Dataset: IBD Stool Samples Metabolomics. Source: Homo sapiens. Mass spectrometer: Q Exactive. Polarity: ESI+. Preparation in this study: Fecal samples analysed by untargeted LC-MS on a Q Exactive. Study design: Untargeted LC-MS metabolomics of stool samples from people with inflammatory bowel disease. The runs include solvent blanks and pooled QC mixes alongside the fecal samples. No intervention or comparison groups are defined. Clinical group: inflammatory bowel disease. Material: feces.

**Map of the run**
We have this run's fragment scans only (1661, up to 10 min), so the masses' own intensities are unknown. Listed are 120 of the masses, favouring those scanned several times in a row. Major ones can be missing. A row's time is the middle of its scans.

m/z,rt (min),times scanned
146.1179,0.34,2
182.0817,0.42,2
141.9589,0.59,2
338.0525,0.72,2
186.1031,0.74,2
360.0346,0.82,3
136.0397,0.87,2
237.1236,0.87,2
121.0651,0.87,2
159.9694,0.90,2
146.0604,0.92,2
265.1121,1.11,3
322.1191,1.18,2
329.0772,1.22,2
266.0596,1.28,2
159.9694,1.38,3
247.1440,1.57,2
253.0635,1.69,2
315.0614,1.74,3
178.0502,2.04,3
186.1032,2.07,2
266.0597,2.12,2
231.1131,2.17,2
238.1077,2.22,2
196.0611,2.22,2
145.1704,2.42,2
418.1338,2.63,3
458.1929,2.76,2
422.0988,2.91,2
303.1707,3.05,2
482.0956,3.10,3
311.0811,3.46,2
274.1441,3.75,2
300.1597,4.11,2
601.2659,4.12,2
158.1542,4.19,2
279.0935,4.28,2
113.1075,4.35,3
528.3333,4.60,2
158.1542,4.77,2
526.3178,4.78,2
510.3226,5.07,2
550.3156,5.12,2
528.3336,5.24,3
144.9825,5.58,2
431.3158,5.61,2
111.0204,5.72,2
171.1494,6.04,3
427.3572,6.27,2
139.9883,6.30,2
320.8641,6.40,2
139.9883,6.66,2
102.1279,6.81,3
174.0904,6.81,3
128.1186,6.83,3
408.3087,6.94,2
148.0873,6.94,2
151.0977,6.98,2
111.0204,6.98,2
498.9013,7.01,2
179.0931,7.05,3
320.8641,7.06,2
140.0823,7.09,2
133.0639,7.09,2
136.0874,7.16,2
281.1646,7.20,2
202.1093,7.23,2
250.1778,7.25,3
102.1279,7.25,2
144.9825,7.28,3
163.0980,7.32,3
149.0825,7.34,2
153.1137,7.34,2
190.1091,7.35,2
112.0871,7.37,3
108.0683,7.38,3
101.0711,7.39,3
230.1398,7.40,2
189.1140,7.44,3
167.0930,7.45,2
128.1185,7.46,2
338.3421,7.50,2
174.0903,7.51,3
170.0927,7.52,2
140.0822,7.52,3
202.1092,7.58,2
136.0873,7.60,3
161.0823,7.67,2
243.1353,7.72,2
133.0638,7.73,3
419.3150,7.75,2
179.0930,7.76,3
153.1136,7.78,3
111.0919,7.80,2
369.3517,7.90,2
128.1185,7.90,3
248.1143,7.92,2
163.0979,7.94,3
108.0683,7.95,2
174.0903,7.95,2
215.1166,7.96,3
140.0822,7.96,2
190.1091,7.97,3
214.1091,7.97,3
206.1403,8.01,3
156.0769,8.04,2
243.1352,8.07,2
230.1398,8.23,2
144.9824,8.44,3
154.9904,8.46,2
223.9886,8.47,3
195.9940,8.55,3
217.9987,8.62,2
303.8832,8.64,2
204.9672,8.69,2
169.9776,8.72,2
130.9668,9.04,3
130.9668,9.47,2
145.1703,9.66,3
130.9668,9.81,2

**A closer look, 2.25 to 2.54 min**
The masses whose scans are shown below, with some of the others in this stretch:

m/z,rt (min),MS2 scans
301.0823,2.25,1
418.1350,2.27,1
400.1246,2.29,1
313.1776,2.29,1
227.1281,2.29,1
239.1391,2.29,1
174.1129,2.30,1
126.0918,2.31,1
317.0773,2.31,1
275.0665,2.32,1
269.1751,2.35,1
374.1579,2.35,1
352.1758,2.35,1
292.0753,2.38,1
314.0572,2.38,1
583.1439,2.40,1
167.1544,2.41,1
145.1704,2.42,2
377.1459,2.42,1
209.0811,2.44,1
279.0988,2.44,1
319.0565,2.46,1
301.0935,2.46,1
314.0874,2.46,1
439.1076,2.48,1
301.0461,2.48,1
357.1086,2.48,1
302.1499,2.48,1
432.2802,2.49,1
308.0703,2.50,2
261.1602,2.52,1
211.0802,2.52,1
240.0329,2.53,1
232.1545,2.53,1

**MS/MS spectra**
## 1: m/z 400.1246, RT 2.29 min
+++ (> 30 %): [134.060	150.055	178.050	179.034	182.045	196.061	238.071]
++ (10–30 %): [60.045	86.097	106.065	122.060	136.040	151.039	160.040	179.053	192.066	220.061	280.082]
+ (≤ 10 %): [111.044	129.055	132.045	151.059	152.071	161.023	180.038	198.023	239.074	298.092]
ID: Ion formula C17H22NO10+; adduct and structure open. Confidence 1.00.
Annotated peaks:
- 60.045 C2H6NO+
- 86.097 C5H12N+
- 106.065 C7H8N+
- 111.044 C6H7O2+
- 122.060 C7H8NO+
- 129.055 C6H9O3+
- 132.045 C8H6NO+
- 134.060 C8H8NO+
- 136.040 C7H6NO2+
- 150.055 C8H8NO2+
- 151.039 C8H7O3+
- 152.071 C8H10NO2+
- 160.040 C9H6NO2+
- 161.023 C9H5O3+
- 178.050 C9H8NO3+
- 179.034 C9H7O4+
- 182.045 C8H8NO4+
- 192.066 C10H10NO3+
- 196.061 C9H10NO4+
- 220.061 C11H10NO4+
- 238.071 C11H12NO5+
- 280.082 C13H14NO6+
- 298.092 C13H16NO7+

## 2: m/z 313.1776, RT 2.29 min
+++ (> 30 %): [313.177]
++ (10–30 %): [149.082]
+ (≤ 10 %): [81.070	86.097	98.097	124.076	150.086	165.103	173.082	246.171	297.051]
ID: Level 2: Tofacitinib | C16H20N6O | [M+H]+ | C1CN(C(=O)CC#N)CC(N(C)c2ncnc3[nH]ccc23)C1C A positional isomer or stereoisomer could give the same spectrum.
Annotated peaks:
- 81.070 C6H9+
- 98.097 C6H12N+
- 124.076 C7H10NO+
- 149.082 C7H9N4+ (piece *N(C)c1ncnc2[nH]ccc12)
- 165.103 C9H13N2O+ (piece *C1CN(C(=O)CC#N)CCC1C)
- 173.082 C9H9N4+
- 246.171 C13H20N5+ (piece *N1CCC(C)C(N(C)c2ncnc3[nH]ccc23)C1)
- 313.177 C16H21N6O+ (precursor)

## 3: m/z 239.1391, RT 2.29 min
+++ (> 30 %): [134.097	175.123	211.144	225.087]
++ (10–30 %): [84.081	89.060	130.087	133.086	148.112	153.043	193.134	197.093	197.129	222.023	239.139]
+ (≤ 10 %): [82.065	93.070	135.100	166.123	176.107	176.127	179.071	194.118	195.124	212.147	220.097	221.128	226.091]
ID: Likely formula C12H18N2O3 ([M+H]+, ion C12H19N2O3+). Confidence 0.72.
Annotated peaks:
- 82.065 C5H8N+
- 84.081 C5H10N+
- 93.070 C7H9+
- 130.087 C6H12NO2+
- 134.097 C9H12N+
- 148.112 C10H14N+ loss of C2H5NO3
- 153.043 C7H7NO3+•
- 166.123 C10H16NO+ loss of C2H3NO2
- 175.123 C11H15N2+ loss of CH2O2 + H2O
- 176.107 C11H14NO+ loss of CH5NO2
- 179.071 C10H11O3+ loss of C2H8N2
- 193.134 C11H17N2O+ loss of CH2O2
- 194.118 C11H16NO2+ loss of CH3NO
- 197.093 C9H13N2O3+ loss of C3H6
- 197.129 C10H17N2O2+ loss of C2H2O
- 211.144 C11H19N2O2+ loss of CO
- 221.128 C12H17N2O2+ loss of H2O
- 239.139 C12H19N2O3+ (precursor)

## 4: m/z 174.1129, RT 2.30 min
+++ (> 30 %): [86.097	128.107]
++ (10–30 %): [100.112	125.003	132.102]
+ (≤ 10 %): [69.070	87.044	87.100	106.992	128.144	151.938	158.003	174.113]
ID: Likely formula C8H15NO3 ([M+H]+, ion C8H16NO3+). Confidence 0.99.
Annotated peaks:
- 69.070 C5H9+
- 86.097 C5H12N+ loss of C3H4O3
- 100.112 C6H14N+ loss of C2H2O3
- 128.107 C7H14NO+ loss of CH2O2
- 132.102 C6H14NO2+ loss of C2H2O
- 174.113 C8H16NO3+ (precursor)
Possible structures for C8H15NO3 [M+H]+ (probability):
- N-acetyl-l-leucine, CC(=O)NC(CC(C)C)C(=O)O 0.45
- N-Acetyl-allo-isoleucine, CCC(C)C(NC(C)=O)C(=O)O 0.07
- N-acetyl-d-norleucine, CCCCC(NC(C)=O)C(=O)O 0.06
- none of these 0.42

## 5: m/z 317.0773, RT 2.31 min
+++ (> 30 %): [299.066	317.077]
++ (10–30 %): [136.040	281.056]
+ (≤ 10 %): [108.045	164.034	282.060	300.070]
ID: Likely formula C15H12N2O6 ([M+H]+, ion C15H13N2O6+). Confidence 0.98. Likely class: Benzene and substituted derivatives.
Annotated peaks:
- 108.045 C6H6NO+
- 136.040 C7H6NO2+
- 164.034 C8H6NO3+
- 281.056 C15H9N2O4+ loss of 2 H2O
- 299.066 C15H11N2O5+ loss of H2O
- 317.077 C15H13N2O6+ (precursor)

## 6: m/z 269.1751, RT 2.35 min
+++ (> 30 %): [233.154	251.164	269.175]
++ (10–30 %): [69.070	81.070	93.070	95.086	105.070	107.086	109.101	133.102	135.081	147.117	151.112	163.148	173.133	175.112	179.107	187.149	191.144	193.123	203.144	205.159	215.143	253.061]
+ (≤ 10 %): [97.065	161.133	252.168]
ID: Level 3: related to the [M+H-H2O]+ ion of alprostadil, CCCCCC(O)C=CC1C(O)CC(=O)C1CCCCCCC(=O)O, with -C5H8 (-68.0626 Da). That gives C15H25O4+. The link is tentative.
Annotated peaks:
- 81.070 C6H9+
- 93.070 C7H9+
- 95.086 C7H11+
- 105.070 C8H9+
- 107.086 C8H11+
- 109.101 C8H13+
- 133.102 C10H13+
- 135.081 C9H11O+
- 147.117 C11H15+
- 161.133 C12H17+
- 173.133 C13H17+
- 175.112 C12H15O+
- 187.149 C14H19+
- 191.144 C13H19O+ loss of C2H6O3
- 193.123 C12H17O2+ loss of C3H8O2
- 203.144 C14H19O+
- 205.159 C14H21O+ loss of CH2O2 + H2O
- 215.143 C15H19O+ loss of 3 H2O
- 233.154 C15H21O2+ loss of 2 H2O
- 251.164 C15H23O3+ loss of H2O
- 269.175 C15H25O4+ (precursor)

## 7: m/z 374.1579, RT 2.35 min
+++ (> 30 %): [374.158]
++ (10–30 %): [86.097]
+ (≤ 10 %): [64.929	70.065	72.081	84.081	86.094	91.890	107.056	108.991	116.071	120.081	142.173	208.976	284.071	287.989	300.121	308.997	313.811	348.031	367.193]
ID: [M+Na]+ of C18H25NO6; best candidate, uncertain: Retrorsine, CC=C1CC(C)C(O)(CO)C(=O)OCC2=CCN3CCC(OC1=O)C23. A better scan would help confirm this. Confidence 0.59.
Annotated peaks:
- 70.065 C4H8N+
- 72.081 C4H10N+
- 84.081 C5H10N+
- 86.097 C5H12N+
- 116.071 C5H10NO2+
- 120.081 C8H10N+
- 300.121 C15H19NNaO4+ loss of C3H6O2
- 374.158 C18H25NNaO6+ (precursor)
Possible structures for C18H25NO6 [M+Na]+ (probability):
- Retrorsine, CC=C1CC(C)C(O)(CO)C(=O)OCC2=CCN3CCC(OC1=O)C23 0.59
- none of these 0.41

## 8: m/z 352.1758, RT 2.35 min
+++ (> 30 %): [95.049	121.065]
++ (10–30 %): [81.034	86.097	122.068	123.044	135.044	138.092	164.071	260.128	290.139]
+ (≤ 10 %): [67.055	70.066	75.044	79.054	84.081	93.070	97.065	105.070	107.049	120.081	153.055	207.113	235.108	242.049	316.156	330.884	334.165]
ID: Elutes with scan 7, and together they fit one molecule, C18H25NO6, as [M+Na]+ there and [M+H]+ here. The ion is then C18H26NO6+.
Annotated peaks:
- 67.055 C5H7+
- 70.066 C4H8N+
- 75.044 C3H7O2+
- 79.054 C6H7+
- 81.034 C5H5O+
- 84.081 C5H10N+
- 86.097 C5H12N+
- 93.070 C7H9+
- 95.049 C6H7O+
- 97.065 C6H9O+
- 105.070 C8H9+
- 107.049 C7H7O+
- 120.081 C8H10N+
- 121.065 C8H9O+
- 123.044 C7H7O2+
- 135.044 C8H7O2+
- 138.092 C8H12NO+
- 153.055 C8H9O3+
- 164.071 C9H10NO2+
- 260.128 C15H18NO3+ loss of C3H8O3
- 290.139 C16H20NO4+ loss of C2H6O2
- 316.156 C18H22NO4+ loss of 2 H2O
- 334.165 C18H24NO5+ loss of H2O
Possible structures for C18H25NO6 [M+H]+ (probability):
- CC(O)C(O)C(O)C(O)C=CC=CC(=O)NCCc1ccc(O)cc1 (in silico) 0.21
- none of these 0.79

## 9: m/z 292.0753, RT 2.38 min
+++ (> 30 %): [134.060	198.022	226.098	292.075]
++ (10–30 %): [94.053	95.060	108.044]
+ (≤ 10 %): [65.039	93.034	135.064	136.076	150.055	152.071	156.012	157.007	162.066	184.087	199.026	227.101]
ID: Ion formula C13H14N3O3S+; adduct and structure open. Confidence 1.00.
Annotated peaks:
- 65.039 C5H5+
- 93.034 C6H5O+
- 94.053 C5H6N2+•
- 95.060 C5H7N2+
- 108.044 C6H6NO+
- 134.060 C8H8NO+
- 136.076 C8H10NO+
- 150.055 C8H8NO2+
- 152.071 C8H10NO2+
- 156.012 C6H6NO2S+
- 157.007 C5H5N2O2S+
- 162.066 C8H8N3O+
- 184.087 C11H10N3+
- 198.022 C8H8NO3S+ loss of C5H6N2
- 226.098 C13H12N3O+ loss of H2O2S
- 292.075 C13H14N3O3S+ (precursor)

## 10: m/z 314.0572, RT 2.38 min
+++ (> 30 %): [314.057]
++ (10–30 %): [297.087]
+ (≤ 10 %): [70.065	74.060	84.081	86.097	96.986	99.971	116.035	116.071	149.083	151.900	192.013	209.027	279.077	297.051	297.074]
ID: Ion formula C13H13N3NaO3S+; adduct and structure open. This ion alone may not settle the call.

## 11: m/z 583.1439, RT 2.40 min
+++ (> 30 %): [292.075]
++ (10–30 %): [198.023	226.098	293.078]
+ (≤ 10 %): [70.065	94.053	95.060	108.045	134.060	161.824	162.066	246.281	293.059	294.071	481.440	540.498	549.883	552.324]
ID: Ion formula C26H27N6O6S2+; adduct and structure open.

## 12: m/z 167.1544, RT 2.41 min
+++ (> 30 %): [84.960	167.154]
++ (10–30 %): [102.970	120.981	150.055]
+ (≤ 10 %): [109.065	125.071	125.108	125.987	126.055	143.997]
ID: Best ion formula, uncertain: C10H19N2+. The call may need more than this one scan. Some main peaks are unassigned, so the spectrum may be mixed.

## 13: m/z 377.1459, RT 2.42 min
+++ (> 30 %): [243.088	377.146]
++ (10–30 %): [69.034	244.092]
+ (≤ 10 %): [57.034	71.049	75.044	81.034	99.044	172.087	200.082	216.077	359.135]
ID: [M+H]+ of Riboflavin (C17H20N4O6); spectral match. Cc1cc2nc3c(=O)[nH]c(=O)nc-3n(CC(O)C(O)C(O)CO)c2cc1C.
Annotated peaks:
- 57.034 C3H5O+
- 69.034 C4H5O+
- 71.049 C4H7O+
- 75.044 C3H7O2+
- 81.034 C5H5O+
- 99.044 C5H7O2+
- 172.087 C10H10N3+
- 200.082 C11H10N3O+
- 216.077 C11H10N3O2+
- 243.088 C12H11N4O2+ (piece *n1c2nc(=O)[nH]c(=O)c-2nc2cc(C)c(C)cc21)
- 359.135 C17H19N4O5+ loss of H2O
- 377.146 C17H21N4O6+ (precursor)

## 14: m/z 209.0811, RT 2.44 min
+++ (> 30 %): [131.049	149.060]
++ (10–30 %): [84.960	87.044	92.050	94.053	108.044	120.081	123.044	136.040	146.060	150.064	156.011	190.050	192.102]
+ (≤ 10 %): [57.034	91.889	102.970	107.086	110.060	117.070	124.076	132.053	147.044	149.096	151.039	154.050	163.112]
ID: Precursor loses C2H4O2 to 149.060. Formula candidates: C11H13O4+ 0.76. If C11H13O4+: assigned ions: 151.039 C8H7O3+, 149.060 C9H9O2+, 147.044 C9H7O2+, 131.049 C9H7O+, 123.044 C7H7O2+, 117.070 C9H9+, 107.086 C8H11+, 87.044 C4H7O2+, 57.034 C3H5O+.

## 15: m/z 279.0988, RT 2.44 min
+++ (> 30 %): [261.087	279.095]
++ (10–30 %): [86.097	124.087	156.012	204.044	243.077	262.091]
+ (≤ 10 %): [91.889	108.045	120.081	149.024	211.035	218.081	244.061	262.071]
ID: Best ion formula, uncertain: C13H15N2O5+. A better scan would help confirm this. Confidence 0.65.
Annotated peaks:
- 108.045 C6H6NO+
- 120.081 C8H10N+
- 149.024 C8H5O3+
- 211.035 C8H7N2O5+ loss of C5H8
- 218.081 C12H12NO3+ loss of CH3NO2
- 243.077 C13H11N2O3+ loss of 2 H2O
- 244.061 C13H10NO4+ loss of H2O + NH3
- 261.087 C13H13N2O4+ loss of H2O
- 262.071 C13H12NO5+ loss of NH3
- 279.095 C13H15N2O5+ (precursor)

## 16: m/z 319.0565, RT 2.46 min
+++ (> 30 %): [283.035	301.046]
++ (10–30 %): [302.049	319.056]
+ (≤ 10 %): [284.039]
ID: Likely formula C14H10N2O7 ([M+H]+, ion C14H11N2O7+). Confidence 0.97.
Annotated peaks:
- 301.046 C14H9N2O6+ loss of H2O
- 319.056 C14H11N2O7+ (precursor)
Possible structures for C14H10N2O7 [M+H]+ (probability):
- O=C(O)c1cc(N=Nc2cc(C(=O)O)c(O)cc2O)ccc1O (in silico) 0.06
- O=C(O)c1cc(N=Nc2ccc(O)c(C(=O)O)c2O)ccc1O (in silico) 0.03
- Nc1c(O)cc(N=C2C(=O)C=CC=C2C(=O)O)c(O)c1C(=O)O 0.03
- none of these 0.88

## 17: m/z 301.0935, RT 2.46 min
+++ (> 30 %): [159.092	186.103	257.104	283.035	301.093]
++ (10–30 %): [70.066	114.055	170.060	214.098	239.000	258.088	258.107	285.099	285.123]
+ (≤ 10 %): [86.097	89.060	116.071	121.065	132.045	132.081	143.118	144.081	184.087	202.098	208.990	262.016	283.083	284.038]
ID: Best ion formula, uncertain: C14H13N4O4+. The call may need more than this one scan. Confidence 0.64.
Annotated peaks:
- 70.066 C4H8N+
- 114.055 C5H8NO2+
- 121.065 C8H9O+
- 132.045 C8H6NO+
- 132.081 C9H10N+
- 144.081 C10H10N+
- 159.092 C10H11N2+
- 170.060 C11H8NO+
- 184.087 C11H10N3+
- 186.103 C11H12N3+
- 202.098 C11H12N3O+ loss of C3HNO3
- 214.098 C12H12N3O+ loss of C2HNO3
- 257.104 C13H13N4O2+ loss of CO2
- 258.088 C13H12N3O3+ loss of HNCO
- 283.083 C14H11N4O3+ loss of H2O
- 301.093 C14H13N4O4+ (precursor)
Possible structures for C14H12N4O4 [M+H]+ (probability):
- 2-(7,8-dimethyl-2,4-dioxobenzo[g]pteridin-10-yl)acetic acid, Cc1cc2nc3c(=O)[nH]c(=O)nc-3n(CC(=O)O)c2cc1C 0.33
- none of these 0.67

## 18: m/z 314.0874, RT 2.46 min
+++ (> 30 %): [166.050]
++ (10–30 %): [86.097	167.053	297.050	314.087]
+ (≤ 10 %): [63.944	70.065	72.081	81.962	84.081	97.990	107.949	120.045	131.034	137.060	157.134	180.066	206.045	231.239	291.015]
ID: [M+H]+ of C13H15NO8; a weak lead is CC(O)(CC(Nc1cc(C(=O)O)ccc1O)C(=O)O)C(=O)O or something close to it. Confidence 0.58. Likely class: Carboxylic acids and derivatives.
Annotated peaks:
- 70.065 C4H8N+
- 84.081 C5H10N+
- 86.097 C5H12N+
- 120.045 C7H6NO+
- 131.034 C5H7O4+
- 137.060 C8H9O2+
- 166.050 C8H8NO3+
- 180.066 C9H10NO3+
- 206.045 C10H8NO4+
- 314.087 C13H16NO8+ (precursor)
Possible structures for C13H15NO8 [M+H]+ (probability):
- CC(O)(CC(Nc1cc(C(=O)O)ccc1O)C(=O)O)C(=O)O 0.35
- none of these 0.65

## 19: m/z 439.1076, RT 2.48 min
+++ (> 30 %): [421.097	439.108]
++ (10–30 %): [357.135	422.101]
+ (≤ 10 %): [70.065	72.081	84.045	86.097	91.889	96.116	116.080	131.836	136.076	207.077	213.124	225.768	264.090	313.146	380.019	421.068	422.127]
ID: Precursor loses H2O to 421.097. By mass alone: 136.076 C8H10NO+, 86.097 C5H12N+, 72.081 C4H10N+, 70.065 C4H8N+. Formula candidates: C21H19N4O5S+ 0.40.

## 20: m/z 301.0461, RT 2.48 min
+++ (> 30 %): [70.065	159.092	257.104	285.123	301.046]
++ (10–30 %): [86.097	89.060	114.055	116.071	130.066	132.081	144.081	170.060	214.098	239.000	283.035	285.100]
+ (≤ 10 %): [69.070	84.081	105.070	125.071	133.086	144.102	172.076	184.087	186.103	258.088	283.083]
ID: Best ion formula, uncertain: C14H9N2O6+. This ion alone may not settle the call. Some main peaks are unassigned, so the spectrum may be mixed.

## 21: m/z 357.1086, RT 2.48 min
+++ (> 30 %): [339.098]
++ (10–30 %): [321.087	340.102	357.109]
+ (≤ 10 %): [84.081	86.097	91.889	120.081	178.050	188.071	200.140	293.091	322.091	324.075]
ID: Likely formula C18H16N2O6 ([M+H]+, ion C18H17N2O6+). Confidence 0.81.
Annotated peaks:
- 120.081 C8H10N+
- 321.087 C18H13N2O4+ loss of 2 H2O
- 339.098 C18H15N2O5+ loss of H2O
- 357.109 C18H17N2O6+ (precursor)

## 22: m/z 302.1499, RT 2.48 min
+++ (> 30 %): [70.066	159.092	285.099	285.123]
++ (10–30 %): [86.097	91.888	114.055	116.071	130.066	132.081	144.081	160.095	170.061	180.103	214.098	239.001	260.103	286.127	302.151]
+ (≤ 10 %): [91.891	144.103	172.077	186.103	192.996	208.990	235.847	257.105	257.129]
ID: [M+H]+ of C16H19N3O3: trp-pro, NC(Cc1c[nH]c2ccccc12)C(=O)N1CCCC1C(=O)O, or an isomer much like it. Confidence 0.96.
Annotated peaks:
- 70.066 C4H8N+
- 86.097 C5H12N+
- 114.055 C5H8NO2+
- 116.071 C5H10NO2+
- 130.066 C9H8N+
- 132.081 C9H10N+
- 144.081 C10H10N+
- 144.103 C7H14NO2+
- 159.092 C10H11N2+
- 170.061 C11H8NO+
- 172.077 C11H10NO+
- 180.103 C10H14NO2+
- 186.103 C11H12N3+
- 214.098 C12H12N3O+ loss of C4H8O2
- 257.129 C15H17N2O2+ loss of CH3NO
- 260.103 C13H14N3O3+ loss of C3H6
- 285.123 C16H17N2O3+ loss of NH3
- 302.151 C16H20N3O3+ (precursor)

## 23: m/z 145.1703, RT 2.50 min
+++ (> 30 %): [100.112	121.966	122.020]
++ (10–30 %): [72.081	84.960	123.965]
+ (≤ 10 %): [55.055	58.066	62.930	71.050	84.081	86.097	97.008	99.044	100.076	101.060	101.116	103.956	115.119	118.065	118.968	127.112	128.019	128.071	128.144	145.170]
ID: Likely formula C8H20N2 ([M+H]+, ion C8H21N2+). Confidence 0.92.
Annotated peaks:
- 58.066 C3H8N+ loss of C5H13N
- 72.081 C4H10N+ loss of C4H11N
- 100.112 C6H14N+ loss of C2H7N
- 128.144 C8H18N+ loss of NH3
- 145.170 C8H21N2+ (precursor)

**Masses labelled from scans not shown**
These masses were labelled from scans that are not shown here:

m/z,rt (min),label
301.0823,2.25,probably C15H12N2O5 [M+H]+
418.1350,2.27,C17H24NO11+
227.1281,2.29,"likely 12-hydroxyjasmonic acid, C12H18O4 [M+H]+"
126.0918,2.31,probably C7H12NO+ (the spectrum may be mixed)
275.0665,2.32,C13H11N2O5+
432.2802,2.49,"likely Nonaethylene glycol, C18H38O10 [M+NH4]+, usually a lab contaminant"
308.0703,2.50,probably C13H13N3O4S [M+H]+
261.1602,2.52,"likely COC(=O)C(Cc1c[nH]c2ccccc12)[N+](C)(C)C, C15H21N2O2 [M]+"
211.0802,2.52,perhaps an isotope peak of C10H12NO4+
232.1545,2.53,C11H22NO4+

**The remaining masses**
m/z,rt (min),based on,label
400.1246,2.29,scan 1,C17H22NO10+
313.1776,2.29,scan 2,"putatively Tofacitinib, C16H20N6O [M+H]+"
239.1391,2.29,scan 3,probably C12H18N2O3 [M+H]+
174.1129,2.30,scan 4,probably C8H15NO3 [M+H]+
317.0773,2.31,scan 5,probably C15H12N2O6 [M+H]+
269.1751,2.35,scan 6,C15H25O4+
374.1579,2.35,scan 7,"tentatively Retrorsine, C18H25NO6 [M+Na]+"
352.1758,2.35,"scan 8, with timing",probably [M+H]+ of the molecule that gives 374.1579 (tentatively Retrorsine)
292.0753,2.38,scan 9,C13H14N3O3S+
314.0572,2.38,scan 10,probably C13H13N3NaO3S+
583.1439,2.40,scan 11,probably C26H27N6O6S2+
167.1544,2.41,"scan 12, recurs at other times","tentatively C10H19N2+ (the spectrum may be mixed) (perhaps background, or a peak's tail)"
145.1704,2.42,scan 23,probably C8H20N2 [M+H]+
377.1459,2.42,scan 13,"putatively Riboflavin, C17H20N4O6 [M+H]+"
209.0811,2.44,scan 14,unassigned
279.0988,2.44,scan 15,tentatively C13H15N2O5+
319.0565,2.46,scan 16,probably C14H10N2O7 [M+H]+
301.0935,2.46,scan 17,tentatively C14H13N4O4+
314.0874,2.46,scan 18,"tentatively CC(O)(CC(Nc1cc(C(=O)O)ccc1O)C(=O)O)C(=O)O or an isomer, C13H15NO8 [M+H]+"
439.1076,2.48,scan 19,unassigned
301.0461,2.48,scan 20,tentatively C14H9N2O6+ (the spectrum may be mixed)
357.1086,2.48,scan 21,probably C18H16N2O6 [M+H]+
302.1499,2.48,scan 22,"trp-pro or an isomer, C16H19N3O3 [M+H]+"
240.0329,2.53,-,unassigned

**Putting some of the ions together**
- At 2.35 min, 2 masses probably come from one molecule, tentatively Retrorsine (C18H25NO6): 374.1579 [M+Na]+ and 352.1758 [M+H]+.